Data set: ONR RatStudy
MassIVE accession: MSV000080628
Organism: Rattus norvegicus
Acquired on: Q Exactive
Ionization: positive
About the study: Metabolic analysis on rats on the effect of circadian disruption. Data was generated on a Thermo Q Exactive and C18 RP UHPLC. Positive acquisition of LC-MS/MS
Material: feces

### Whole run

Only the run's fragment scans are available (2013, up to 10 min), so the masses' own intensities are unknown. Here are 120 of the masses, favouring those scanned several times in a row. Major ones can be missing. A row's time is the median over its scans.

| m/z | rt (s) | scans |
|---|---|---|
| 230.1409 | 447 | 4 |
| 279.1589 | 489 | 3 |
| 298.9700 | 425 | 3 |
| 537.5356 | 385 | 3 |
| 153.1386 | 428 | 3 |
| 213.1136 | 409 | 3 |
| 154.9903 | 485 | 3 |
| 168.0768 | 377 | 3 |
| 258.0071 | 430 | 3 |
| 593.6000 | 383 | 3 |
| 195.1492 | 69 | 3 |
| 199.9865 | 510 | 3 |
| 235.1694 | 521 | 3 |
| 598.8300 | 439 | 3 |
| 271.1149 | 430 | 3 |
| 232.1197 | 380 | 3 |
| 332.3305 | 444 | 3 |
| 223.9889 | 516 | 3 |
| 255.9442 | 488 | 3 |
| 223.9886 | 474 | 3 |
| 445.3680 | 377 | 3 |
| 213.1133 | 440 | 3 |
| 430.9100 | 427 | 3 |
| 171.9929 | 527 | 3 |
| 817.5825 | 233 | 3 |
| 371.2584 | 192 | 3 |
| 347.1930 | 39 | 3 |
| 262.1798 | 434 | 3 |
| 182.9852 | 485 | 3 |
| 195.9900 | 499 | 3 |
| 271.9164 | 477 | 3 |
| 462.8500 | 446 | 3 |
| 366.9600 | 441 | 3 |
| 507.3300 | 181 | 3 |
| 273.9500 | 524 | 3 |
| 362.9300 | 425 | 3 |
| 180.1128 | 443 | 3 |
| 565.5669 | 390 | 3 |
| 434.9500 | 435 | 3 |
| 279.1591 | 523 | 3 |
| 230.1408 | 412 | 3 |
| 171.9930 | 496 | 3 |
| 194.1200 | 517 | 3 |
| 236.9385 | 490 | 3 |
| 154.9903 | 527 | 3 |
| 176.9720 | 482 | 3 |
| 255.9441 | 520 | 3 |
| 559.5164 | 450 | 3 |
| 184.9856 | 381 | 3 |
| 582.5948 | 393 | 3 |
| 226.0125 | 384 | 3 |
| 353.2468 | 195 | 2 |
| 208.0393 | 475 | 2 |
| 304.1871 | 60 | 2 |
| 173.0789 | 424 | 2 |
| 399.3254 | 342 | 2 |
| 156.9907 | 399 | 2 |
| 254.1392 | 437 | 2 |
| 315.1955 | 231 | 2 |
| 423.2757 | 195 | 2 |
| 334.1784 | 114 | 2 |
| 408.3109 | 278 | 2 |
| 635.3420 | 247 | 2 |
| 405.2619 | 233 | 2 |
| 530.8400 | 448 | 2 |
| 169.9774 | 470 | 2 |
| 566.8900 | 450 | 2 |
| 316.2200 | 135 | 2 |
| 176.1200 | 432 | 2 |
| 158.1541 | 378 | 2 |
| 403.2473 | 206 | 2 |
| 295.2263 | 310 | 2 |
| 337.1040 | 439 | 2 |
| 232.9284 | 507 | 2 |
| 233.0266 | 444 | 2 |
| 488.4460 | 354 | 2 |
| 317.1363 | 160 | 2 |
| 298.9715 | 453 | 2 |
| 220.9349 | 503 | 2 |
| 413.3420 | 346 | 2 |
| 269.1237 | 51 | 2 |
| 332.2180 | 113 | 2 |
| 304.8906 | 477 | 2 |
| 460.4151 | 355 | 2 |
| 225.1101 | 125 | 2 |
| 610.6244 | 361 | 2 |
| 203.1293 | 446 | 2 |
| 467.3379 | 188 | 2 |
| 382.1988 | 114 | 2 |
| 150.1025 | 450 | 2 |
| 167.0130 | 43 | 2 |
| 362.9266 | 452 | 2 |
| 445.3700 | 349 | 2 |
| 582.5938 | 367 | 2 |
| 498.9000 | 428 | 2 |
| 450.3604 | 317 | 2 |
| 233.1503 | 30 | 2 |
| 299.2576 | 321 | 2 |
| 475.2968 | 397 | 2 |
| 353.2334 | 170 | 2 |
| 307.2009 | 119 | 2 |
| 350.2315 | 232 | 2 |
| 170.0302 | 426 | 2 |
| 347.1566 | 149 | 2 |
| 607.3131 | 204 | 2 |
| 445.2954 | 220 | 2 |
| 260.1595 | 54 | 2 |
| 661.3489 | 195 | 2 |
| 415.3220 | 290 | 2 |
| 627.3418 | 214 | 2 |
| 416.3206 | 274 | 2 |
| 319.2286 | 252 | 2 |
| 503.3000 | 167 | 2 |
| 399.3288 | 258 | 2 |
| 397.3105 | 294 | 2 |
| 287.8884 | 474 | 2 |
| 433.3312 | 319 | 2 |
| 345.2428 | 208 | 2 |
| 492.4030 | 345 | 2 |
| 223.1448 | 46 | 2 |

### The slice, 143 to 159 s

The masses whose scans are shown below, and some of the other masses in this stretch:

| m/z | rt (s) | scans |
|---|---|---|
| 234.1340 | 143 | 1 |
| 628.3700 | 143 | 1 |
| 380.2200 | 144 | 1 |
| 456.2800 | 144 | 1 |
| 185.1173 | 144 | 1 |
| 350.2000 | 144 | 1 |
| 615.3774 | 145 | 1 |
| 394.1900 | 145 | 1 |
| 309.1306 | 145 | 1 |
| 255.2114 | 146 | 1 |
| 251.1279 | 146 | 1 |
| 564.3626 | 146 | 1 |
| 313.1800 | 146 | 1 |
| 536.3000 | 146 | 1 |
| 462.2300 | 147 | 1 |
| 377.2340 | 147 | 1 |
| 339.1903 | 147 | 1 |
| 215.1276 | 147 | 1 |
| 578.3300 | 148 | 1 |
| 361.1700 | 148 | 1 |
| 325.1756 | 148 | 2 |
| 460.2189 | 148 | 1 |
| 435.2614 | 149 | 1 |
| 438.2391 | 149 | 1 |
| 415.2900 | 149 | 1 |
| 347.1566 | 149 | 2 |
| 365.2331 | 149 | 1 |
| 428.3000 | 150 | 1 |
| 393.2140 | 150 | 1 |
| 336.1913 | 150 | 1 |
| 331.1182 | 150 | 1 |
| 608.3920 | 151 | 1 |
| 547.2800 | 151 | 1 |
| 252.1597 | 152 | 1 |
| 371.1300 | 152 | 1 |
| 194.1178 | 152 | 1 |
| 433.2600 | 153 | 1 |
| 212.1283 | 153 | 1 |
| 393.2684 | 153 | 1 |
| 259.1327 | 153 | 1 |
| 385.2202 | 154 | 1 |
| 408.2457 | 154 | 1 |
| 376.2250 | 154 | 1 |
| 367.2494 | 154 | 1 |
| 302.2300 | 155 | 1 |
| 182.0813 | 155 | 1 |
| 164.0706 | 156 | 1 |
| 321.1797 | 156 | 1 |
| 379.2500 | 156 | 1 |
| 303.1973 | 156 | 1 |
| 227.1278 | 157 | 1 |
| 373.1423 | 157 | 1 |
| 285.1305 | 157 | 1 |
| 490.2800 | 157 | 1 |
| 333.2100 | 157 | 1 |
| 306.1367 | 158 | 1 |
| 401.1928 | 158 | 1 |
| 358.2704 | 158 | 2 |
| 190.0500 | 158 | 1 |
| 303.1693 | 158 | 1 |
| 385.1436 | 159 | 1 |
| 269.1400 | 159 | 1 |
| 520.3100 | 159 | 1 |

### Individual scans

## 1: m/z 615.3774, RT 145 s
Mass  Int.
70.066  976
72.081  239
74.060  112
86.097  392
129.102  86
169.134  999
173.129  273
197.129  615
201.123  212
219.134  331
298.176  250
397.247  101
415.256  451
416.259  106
Fragments with one fitting formula: 86.097 C5H12N+, 74.060 C3H8NO+, 72.081 C4H10N+, 70.066 C4H8N+. Commonly read as 86.097 (leucine or isoleucine immonium), 70.066 (proline immonium), though other structures fit. No confident formula. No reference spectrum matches.

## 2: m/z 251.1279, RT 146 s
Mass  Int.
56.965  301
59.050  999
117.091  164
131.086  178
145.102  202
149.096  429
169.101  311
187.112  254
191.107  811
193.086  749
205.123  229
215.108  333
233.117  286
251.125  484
Level 4: C14H19O4+.
Fragment ions: 59.050 = C3H7O+; 117.091 = C6H13O2+; 131.086 = C10H11+; 145.102 = C11H13+; 149.096 = C10H13O+; 169.101 = C13H13+; 187.112 = C13H15O+ loss of CH2O2 + H2O; 191.107 = C12H15O2+ loss of C2H4O2; 193.086 = C11H13O3+ loss of C3H6O; 205.123 = C13H17O2+ loss of CH2O2; 215.108 = C14H15O2+ loss of 2 H2O; 233.117 = C14H17O3+ loss of H2O

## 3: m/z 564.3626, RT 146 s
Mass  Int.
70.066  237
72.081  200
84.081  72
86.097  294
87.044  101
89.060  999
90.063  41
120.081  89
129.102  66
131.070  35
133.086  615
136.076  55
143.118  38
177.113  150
Ion formula C24H54NO13+; adduct and structure open. Likely class: Organooxygen compounds.
Fragment ions: 87.044 = C4H7O2+; 89.060 = C4H9O2+; 133.086 = C6H13O3+; 177.113 = C8H17O4+

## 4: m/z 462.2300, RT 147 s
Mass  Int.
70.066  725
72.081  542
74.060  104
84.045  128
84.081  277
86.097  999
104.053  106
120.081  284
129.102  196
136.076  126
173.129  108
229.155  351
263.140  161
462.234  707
Fragments with one fitting formula: 136.076 C8H10NO+, 120.081 C8H10N+, 86.097 C5H12N+, 84.081 C5H10N+, 84.045 C4H6NO+, 74.060 C3H8NO+, 72.081 C4H10N+, 70.066 C4H8N+. Commonly read as 120.081 (phenylalanine immonium), 86.097 (leucine or isoleucine immonium), 84.081 (lysine or pipecolate immonium), though other structures fit. No confident formula. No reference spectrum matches.

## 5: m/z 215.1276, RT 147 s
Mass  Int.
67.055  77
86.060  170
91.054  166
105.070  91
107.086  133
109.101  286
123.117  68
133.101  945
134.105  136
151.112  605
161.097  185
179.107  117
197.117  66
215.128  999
Likely formula C11H18O4 ([M+H]+, ion C11H19O4+).
Fragment ions: 67.055 = C5H7+; 91.054 = C7H7+; 105.070 = C8H9+; 107.086 = C8H11+; 109.101 = C8H13+; 123.117 = C9H15+ loss of C2H4O4; 133.101 = C10H13+; 151.112 = C10H15O+ loss of CH2O2 + H2O; 161.097 = C11H13O+ loss of 3 H2O; 179.107 = C11H15O2+ loss of 2 H2O; 197.117 = C11H17O3+ loss of H2O; 215.128 = C11H19O4+ (precursor)

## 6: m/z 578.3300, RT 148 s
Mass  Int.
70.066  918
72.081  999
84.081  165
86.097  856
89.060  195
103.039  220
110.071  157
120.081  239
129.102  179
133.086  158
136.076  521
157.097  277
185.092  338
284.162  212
Fragments with one fitting formula: 136.076 C8H10NO+, 120.081 C8H10N+, 103.039 C4H7O3+, 89.060 C4H9O2+, 86.097 C5H12N+, 84.081 C5H10N+, 72.081 C4H10N+, 70.066 C4H8N+. Commonly read as 136.076 (tyrosine immonium), 120.081 (phenylalanine immonium), 89.060 (polyethylene glycol unit), though other structures fit. No confident formula. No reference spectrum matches.

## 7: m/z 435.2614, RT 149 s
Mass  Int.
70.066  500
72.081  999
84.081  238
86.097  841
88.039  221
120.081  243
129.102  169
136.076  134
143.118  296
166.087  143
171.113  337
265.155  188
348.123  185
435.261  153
Likely formula C22H34N4O5 ([M+H]+, ion C22H35N4O5+). Likely class: Polypeptides.
Fragment ions: 70.066 = C4H8N+; 72.081 = C4H10N+; 84.081 = C5H10N+; 86.097 = C5H12N+; 88.039 = C3H6NO2+; 120.081 = C8H10N+; 129.102 = C6H13N2O+; 136.076 = C8H10NO+; 143.118 = C7H15N2O+; 166.087 = C9H12NO2+; 171.113 = C8H15N2O2+; 265.155 = C14H21N2O3+; 435.261 = C22H35N4O5+ (precursor)

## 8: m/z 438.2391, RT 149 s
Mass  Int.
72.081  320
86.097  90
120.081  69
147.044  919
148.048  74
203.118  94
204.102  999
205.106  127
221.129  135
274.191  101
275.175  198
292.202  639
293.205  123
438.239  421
Level 3: C25H31N3O4 | [M+H]+ | Dicoumaroyl Spermidine or isomer | O=C(C=Cc1ccc(O)cc1)NCCCCNCCCNC(=O)C=Cc1ccc(O)cc1. Compound class: Benzenoids > Benzene and substituted derivatives.
Fragment ions: 72.081 = C4H10N+; 147.044 = C9H7O2+; 203.118 = C12H15N2O+; 204.102 = C12H14NO2+; 221.129 = C12H17N2O2+; 274.191 = C16H24N3O+; 275.175 = C16H23N2O2+; 292.202 = C16H26N3O2+; 438.239 = C25H32N3O4+ (precursor)

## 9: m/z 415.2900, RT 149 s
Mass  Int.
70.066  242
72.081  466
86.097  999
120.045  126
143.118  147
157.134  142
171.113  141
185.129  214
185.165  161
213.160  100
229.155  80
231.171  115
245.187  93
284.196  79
Likely formula C20H38N4O5 ([M+H]+, ion C20H39N4O5+). Likely class: Polypeptides.
Ranked candidates for C20H38N4O5 [M+H]+: 0.07 CCC(C)C(NC(=O)C(NC(=O)C(NC(=O)C(C)N)C(C)CC)C(C)C)C(=O)O (in silico); 0.03 CCC(C)C(NC(=O)C(C)N)C(=O)NC(C(=O)NC(CC(C)C)C(=O)O)C(C)C (in silico); 0.90 other
Fragment ions: 70.066 = C4H8N+; 72.081 = C4H10N+; 86.097 = C5H12N+; 120.045 = C7H6NO+; 143.118 = C7H15N2O+; 157.134 = C8H17N2O+; 171.113 = C8H15N2O2+; 185.129 = C9H17N2O2+; 185.165 = C10H21N2O+; 213.160 = C11H21N2O2+; 229.155 = C11H21N2O3+; 231.171 = C11H23N2O3+; 245.187 = C12H25N2O3+; 284.196 = C14H26N3O3+

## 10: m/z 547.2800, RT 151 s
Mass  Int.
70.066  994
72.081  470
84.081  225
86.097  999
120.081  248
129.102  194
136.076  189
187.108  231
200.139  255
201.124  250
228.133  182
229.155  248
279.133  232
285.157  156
Tentative composition C32H39N2O6+. This spectrum alone may not be enough to confirm it.
Fragment ions: 70.066 = C4H8N+; 72.081 = C4H10N+; 84.081 = C5H10N+; 86.097 = C5H12N+; 120.081 = C8H10N+; 129.102 = C6H13N2O+; 136.076 = C8H10NO+; 187.108 = C8H15N2O3+; 201.124 = C9H17N2O3+; 229.155 = C11H21N2O3+; 279.133 = C14H19N2O4+; 285.157 = C14H23NO5+•

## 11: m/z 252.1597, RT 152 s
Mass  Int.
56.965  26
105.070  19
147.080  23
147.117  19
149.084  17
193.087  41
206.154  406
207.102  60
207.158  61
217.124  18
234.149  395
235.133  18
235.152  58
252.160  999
Likely formula C14H21NO3 ([M+H]+, ion C14H22NO3+).
Ranked candidates for C14H21NO3 [M+H]+: 0.10 CC(C)CC(NCCc1ccc(O)cc1)C(=O)O; 0.06 8-(5-hydroxy-6-methyl-2-pyridinyl)octanoic acid, Cc1nc(CCCCCCCC(=O)O)ccc1O; 0.05 2-[(2-hydroxy-2-phenylethyl)amino]-4-methylpentanoic acid, CC(C)CC(NCC(O)c1ccccc1)C(=O)O; 0.79 other
Fragment ions: 105.070 = C8H9+; 147.080 = C10H11O+; 147.117 = C11H15+; 193.087 = C11H13O3+ loss of C3H9N; 206.154 = C13H20NO+ loss of CH2O2; 207.102 = C12H15O3+ loss of C2H7N; 217.124 = C14H17O2+ loss of H2O + NH3; 234.149 = C14H20NO2+ loss of H2O; 235.133 = C14H19O3+ loss of NH3; 252.160 = C14H22NO3+ (precursor)

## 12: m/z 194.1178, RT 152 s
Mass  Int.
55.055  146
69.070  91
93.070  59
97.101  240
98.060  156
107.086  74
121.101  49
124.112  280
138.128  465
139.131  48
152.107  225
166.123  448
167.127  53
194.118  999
Ion formula C11H16NO2+; adduct and structure open.
Fragment ions: 55.055 = C4H7+; 69.070 = C5H9+; 93.070 = C7H9+; 97.101 = C7H13+ loss of C4H3NO2; 98.060 = C5H8NO+ loss of C6H8O; 107.086 = C8H11+ loss of C3H5NO2; 121.101 = C9H13+ loss of C2H3NO2; 124.112 = C8H14N+ loss of C3H2O2; 138.128 = C9H16N+ loss of C2O2; 152.107 = C9H14NO+ loss of C2H2O; 166.123 = C10H16NO+ loss of CO; 194.118 = C11H16NO2+ (precursor)

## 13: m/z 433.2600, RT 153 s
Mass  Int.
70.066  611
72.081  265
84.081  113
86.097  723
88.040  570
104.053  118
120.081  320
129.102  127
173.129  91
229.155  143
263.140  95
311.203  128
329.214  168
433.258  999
Fragments with one fitting formula: 129.102 C6H13N2O+, 120.081 C8H10N+, 88.040 C3H6NO2+, 86.097 C5H12N+, 84.081 C5H10N+, 72.081 C4H10N+, 70.066 C4H8N+. Commonly read as 120.081 (phenylalanine immonium), 86.097 (leucine or isoleucine immonium), 84.081 (lysine or pipecolate immonium), though other structures fit. No confident formula. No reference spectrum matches.

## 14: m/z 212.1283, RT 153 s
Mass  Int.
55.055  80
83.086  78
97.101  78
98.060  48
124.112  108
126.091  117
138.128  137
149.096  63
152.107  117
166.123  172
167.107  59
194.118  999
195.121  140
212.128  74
Likely formula C11H17NO3 ([M+H]+, ion C11H18NO3+).
Fragment ions: 55.055 = C4H7+; 83.086 = C6H11+; 97.101 = C7H13+; 98.060 = C5H8NO+; 124.112 = C8H14N+ loss of C3H4O3; 126.091 = C7H12NO+ loss of C4H6O2; 138.128 = C9H16N+ loss of C2H2O3; 149.096 = C10H13O+ loss of CH5NO2; 152.107 = C9H14NO+ loss of C2H4O2; 166.123 = C10H16NO+ loss of CH2O2; 167.107 = C10H15O2+ loss of CH3NO; 194.118 = C11H16NO2+ loss of H2O; 212.128 = C11H18NO3+ (precursor)

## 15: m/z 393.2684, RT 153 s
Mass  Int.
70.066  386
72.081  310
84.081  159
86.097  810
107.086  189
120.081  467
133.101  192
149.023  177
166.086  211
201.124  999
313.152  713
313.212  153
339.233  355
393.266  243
Fragments with one fitting formula: 133.101 C10H13+, 120.081 C8H10N+, 107.086 C8H11+, 86.097 C5H12N+, 84.081 C5H10N+, 72.081 C4H10N+, 70.066 C4H8N+. Commonly read as 120.081 (phenylalanine immonium), 86.097 (leucine or isoleucine immonium), 84.081 (lysine or pipecolate immonium), though other structures fit. No confident formula. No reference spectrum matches.

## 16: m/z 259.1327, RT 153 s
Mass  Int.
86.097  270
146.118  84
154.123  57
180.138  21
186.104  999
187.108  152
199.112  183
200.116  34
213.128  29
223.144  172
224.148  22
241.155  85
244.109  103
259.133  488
Mass differences fit C2H4O2 to 199.112. Fragments with one fitting formula: 86.097 C5H12N+. Commonly read as 86.097 (leucine or isoleucine immonium), though other structures fit. No confident formula. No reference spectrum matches.

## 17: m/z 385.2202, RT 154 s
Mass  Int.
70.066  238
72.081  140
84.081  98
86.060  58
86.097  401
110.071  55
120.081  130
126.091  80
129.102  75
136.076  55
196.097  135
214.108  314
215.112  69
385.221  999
Fragments with one fitting formula: 120.081 C8H10N+, 86.097 C5H12N+, 86.060 C4H8NO+, 84.081 C5H10N+, 72.081 C4H10N+, 70.066 C4H8N+. Commonly read as 120.081 (phenylalanine immonium), 86.097 (leucine or isoleucine immonium), 84.081 (lysine or pipecolate immonium), though other structures fit. No confident formula. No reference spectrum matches.

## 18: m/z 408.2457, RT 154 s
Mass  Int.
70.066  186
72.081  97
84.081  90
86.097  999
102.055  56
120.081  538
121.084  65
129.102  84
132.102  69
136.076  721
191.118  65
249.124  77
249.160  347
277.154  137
Fragments with one fitting formula: 120.081 C8H10N+, 102.055 C4H8NO2+, 86.097 C5H12N+, 84.081 C5H10N+, 72.081 C4H10N+, 70.066 C4H8N+. Commonly read as 120.081 (phenylalanine immonium), 86.097 (leucine or isoleucine immonium), 70.066 (proline immonium), though other structures fit. No confident formula. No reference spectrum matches.

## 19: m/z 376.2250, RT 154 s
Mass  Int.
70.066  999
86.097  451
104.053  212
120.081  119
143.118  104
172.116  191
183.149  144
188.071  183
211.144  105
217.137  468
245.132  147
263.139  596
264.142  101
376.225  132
Likely formula C20H29N3O4 ([M+H]+, ion C20H30N3O4+).
Fragment ions: 70.066 = C4H8N+; 86.097 = C5H12N+; 120.081 = C8H10N+; 143.118 = C7H15N2O+; 183.149 = C10H19N2O+; 188.071 = C11H10NO2+; 211.144 = C11H19N2O2+; 245.132 = C19H17+; 263.139 = C14H19N2O3+; 376.225 = C20H30N3O4+ (precursor)

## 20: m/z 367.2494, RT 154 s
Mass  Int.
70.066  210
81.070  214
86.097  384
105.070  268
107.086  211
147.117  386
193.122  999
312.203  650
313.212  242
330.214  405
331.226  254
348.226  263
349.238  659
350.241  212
Mass differences fit H2O to 349.238. Fragments with one fitting formula: 147.117 C11H15+, 107.086 C8H11+, 105.070 C8H9+, 86.097 C5H12N+, 81.070 C6H9+, 70.066 C4H8N+. Commonly read as 86.097 (leucine or isoleucine immonium), 70.066 (proline immonium), though other structures fit. No confident formula. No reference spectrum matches.

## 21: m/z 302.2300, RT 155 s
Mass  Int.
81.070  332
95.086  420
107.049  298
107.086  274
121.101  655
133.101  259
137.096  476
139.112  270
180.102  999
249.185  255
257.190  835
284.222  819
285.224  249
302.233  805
Fragments with one fitting formula: 95.086 C7H11+, 81.070 C6H9+. No confident formula. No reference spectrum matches.

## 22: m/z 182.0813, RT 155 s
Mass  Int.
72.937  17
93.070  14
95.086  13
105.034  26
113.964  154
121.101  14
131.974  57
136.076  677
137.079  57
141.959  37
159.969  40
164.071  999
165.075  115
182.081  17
Likely formula C9H11NO3 ([M+H]+, ion C9H12NO3+).
Fragment ions: 136.076 = C8H10NO+ loss of CH2O2; 164.071 = C9H10NO2+ loss of H2O; 182.081 = C9H12NO3+ (precursor)

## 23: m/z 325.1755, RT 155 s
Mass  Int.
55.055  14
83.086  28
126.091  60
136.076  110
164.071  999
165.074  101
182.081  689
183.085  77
Tentative composition C16H25N2O5+. This spectrum alone may not be enough to confirm it.
Fragment ions: 126.091 = C7H12NO+; 136.076 = C8H10NO+; 164.071 = C9H10NO2+; 182.081 = C9H12NO3+

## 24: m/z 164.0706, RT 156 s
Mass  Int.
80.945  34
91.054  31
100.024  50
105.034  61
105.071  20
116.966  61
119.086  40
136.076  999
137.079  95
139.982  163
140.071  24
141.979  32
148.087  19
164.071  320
Elutes with scan 22, and together they fit one molecule, C9H11NO3, as [M+H]+ there and [M+H-H2O]+ here. That would make the ion C9H10NO2+.
Ranked candidates for C9H11NO3 [M+H-H2O]+: 0.15 Tyrosine, NC(Cc1ccc(O)cc1)C(=O)O; 0.85 other
Fragment ions: 105.034 = C7H5O+ loss of C2H5NO; 136.076 = C8H10NO+ loss of CO; 164.071 = C9H10NO2+ (precursor)

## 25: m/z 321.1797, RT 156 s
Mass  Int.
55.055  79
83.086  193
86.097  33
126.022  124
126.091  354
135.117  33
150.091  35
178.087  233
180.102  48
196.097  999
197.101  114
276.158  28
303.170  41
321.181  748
Tentative composition C17H25N2O4+.
Fragment ions: 55.055 = C4H7+; 83.086 = C6H11+; 126.091 = C7H12NO+; 178.087 = C10H12NO2+; 180.102 = C10H14NO2+; 196.097 = C10H14NO3+; 303.170 = C17H23N2O3+ loss of H2O; 321.181 = C17H25N2O4+ (precursor)

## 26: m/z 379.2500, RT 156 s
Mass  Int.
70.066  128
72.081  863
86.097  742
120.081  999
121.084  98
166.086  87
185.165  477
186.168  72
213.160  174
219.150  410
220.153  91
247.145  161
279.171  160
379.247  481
Fragments with one fitting formula: 120.081 C8H10N+, 86.097 C5H12N+, 72.081 C4H10N+, 70.066 C4H8N+. Commonly read as 120.081 (phenylalanine immonium), 86.097 (leucine or isoleucine immonium), though other structures fit. No confident formula. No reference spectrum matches.

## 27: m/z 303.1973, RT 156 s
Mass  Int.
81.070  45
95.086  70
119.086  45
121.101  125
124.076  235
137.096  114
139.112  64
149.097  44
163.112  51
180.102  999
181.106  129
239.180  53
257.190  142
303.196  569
Ion formula C19H27O3+; adduct and structure open. This scan alone may not settle the call. Some main peaks are unassigned, so the spectrum may be mixed.

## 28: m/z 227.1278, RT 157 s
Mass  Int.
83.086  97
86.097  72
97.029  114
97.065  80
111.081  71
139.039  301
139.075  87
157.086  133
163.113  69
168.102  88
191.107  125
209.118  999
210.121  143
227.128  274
Likely formula C12H18O4 ([M+H]+, ion C12H19O4+).
Ranked candidates for C12H18O4 [M+H]+: 0.06 3-(1-hydroxybutylidene)-6-propyloxane-2,4-dione, CCCC(O)=C1C(=O)CC(CCC)OC1=O; 0.04 Pesthetoxin, CCCCCCC1OC(=O)C(C(C)=O)=C1O; 0.90 other
Fragment ions: 83.086 = C6H11+; 97.029 = C5H5O2+; 97.065 = C6H9O+; 111.081 = C7H11O+; 139.039 = C7H7O3+ loss of C5H12O; 139.075 = C8H11O2+ loss of C4H8O2; 157.086 = C8H13O3+ loss of C4H6O; 163.113 = C11H15O+ loss of CH2O2 + H2O; 191.107 = C12H15O2+ loss of 2 H2O; 209.118 = C12H17O3+ loss of H2O; 227.128 = C12H19O4+ (precursor)

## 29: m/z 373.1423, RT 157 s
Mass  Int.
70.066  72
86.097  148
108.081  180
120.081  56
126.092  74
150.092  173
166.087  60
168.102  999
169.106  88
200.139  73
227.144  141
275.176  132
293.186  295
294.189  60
Mass differences fit SO3 to 293.186. Fragments with one fitting formula: 150.092 C9H12NO+, 126.092 C7H12NO+, 120.081 C8H10N+, 108.081 C7H10N+, 86.097 C5H12N+, 70.066 C4H8N+. No confident formula. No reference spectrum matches.

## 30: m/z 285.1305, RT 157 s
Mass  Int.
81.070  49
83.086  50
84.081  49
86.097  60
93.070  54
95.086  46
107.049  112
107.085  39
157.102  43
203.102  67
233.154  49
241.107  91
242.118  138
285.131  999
Fragments with one fitting formula: 157.102 C12H13+, 107.085 C8H11+, 95.086 C7H11+, 93.070 C7H9+, 86.097 C5H12N+, 84.081 C5H10N+, 83.086 C6H11+, 81.070 C6H9+. Commonly read as 86.097 (leucine or isoleucine immonium), 84.081 (lysine or pipecolate immonium), though other structures fit. No confident formula. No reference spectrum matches.

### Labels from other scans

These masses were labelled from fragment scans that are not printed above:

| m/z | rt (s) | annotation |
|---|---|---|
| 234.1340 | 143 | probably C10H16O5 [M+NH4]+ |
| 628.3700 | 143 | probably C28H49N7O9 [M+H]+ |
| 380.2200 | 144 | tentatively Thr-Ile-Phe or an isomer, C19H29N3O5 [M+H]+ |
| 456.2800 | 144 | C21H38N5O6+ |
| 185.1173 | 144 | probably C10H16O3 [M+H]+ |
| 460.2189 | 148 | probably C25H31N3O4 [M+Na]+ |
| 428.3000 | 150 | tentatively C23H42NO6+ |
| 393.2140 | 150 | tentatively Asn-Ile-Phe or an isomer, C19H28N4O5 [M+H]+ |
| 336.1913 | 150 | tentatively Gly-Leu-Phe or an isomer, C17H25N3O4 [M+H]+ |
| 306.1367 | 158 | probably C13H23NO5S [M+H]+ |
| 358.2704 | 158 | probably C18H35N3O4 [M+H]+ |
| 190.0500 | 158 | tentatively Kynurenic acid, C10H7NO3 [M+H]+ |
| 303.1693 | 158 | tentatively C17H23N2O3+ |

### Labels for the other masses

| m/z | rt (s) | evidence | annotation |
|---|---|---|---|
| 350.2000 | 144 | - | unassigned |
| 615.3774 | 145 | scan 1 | unassigned |
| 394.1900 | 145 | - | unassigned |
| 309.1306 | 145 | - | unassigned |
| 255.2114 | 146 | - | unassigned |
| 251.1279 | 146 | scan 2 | C14H19O4+ |
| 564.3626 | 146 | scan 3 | C24H54NO13+ |
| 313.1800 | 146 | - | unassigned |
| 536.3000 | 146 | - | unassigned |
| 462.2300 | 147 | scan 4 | unassigned |
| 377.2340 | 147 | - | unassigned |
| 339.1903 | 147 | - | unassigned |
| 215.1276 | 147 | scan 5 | probably C11H18O4 [M+H]+ |
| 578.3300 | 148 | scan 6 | unassigned |
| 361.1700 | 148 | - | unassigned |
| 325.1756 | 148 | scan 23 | tentatively C16H25N2O5+ |
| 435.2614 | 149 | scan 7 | probably C22H34N4O5 [M+H]+ |
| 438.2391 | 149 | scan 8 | tentatively Dicoumaroyl Spermidine or an isomer, C25H31N3O4 [M+H]+ |
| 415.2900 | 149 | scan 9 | probably C20H38N4O5 [M+H]+ |
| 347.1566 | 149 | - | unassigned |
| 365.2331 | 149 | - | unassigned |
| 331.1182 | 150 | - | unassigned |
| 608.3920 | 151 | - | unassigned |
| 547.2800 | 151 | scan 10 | tentatively C32H39N2O6+ |
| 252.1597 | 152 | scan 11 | probably C14H21NO3 [M+H]+ |
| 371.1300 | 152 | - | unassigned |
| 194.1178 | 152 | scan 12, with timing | probably [M+H-H2O]+ of the molecule that gives 212.1283 (C11H17NO3) |
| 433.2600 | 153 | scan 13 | unassigned |
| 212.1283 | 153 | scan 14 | probably C11H17NO3 [M+H]+ |
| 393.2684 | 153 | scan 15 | unassigned |
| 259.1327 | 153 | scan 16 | unassigned |
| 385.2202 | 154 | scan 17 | unassigned |
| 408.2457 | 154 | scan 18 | unassigned |
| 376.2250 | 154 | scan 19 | probably C20H29N3O4 [M+H]+ |
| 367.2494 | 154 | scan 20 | unassigned |
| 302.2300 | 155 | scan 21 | unassigned |
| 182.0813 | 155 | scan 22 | probably C9H11NO3 [M+H]+ |
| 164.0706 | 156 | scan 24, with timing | probably [M+H-H2O]+ of the molecule that gives 182.0813 (C9H11NO3) |
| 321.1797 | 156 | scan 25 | tentatively C17H25N2O4+ |
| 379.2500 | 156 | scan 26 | unassigned |
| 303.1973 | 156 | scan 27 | probably C19H27O3+ (the spectrum may be mixed) |
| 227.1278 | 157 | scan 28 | probably C12H18O4 [M+H]+ |
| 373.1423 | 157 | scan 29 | unassigned |
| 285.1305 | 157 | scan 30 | unassigned |
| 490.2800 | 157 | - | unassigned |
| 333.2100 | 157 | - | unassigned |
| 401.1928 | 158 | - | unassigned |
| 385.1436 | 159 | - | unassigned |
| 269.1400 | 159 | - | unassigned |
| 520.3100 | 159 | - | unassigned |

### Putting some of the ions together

- At 153 s, 2 masses probably come from one molecule, C11H17NO3: 212.1283 [M+H]+ and 194.1178 [M+H-H2O]+.
- At 155 s, 2 masses probably come from one molecule, C9H11NO3: 182.0813 [M+H]+ and 164.0706 [M+H-H2O]+.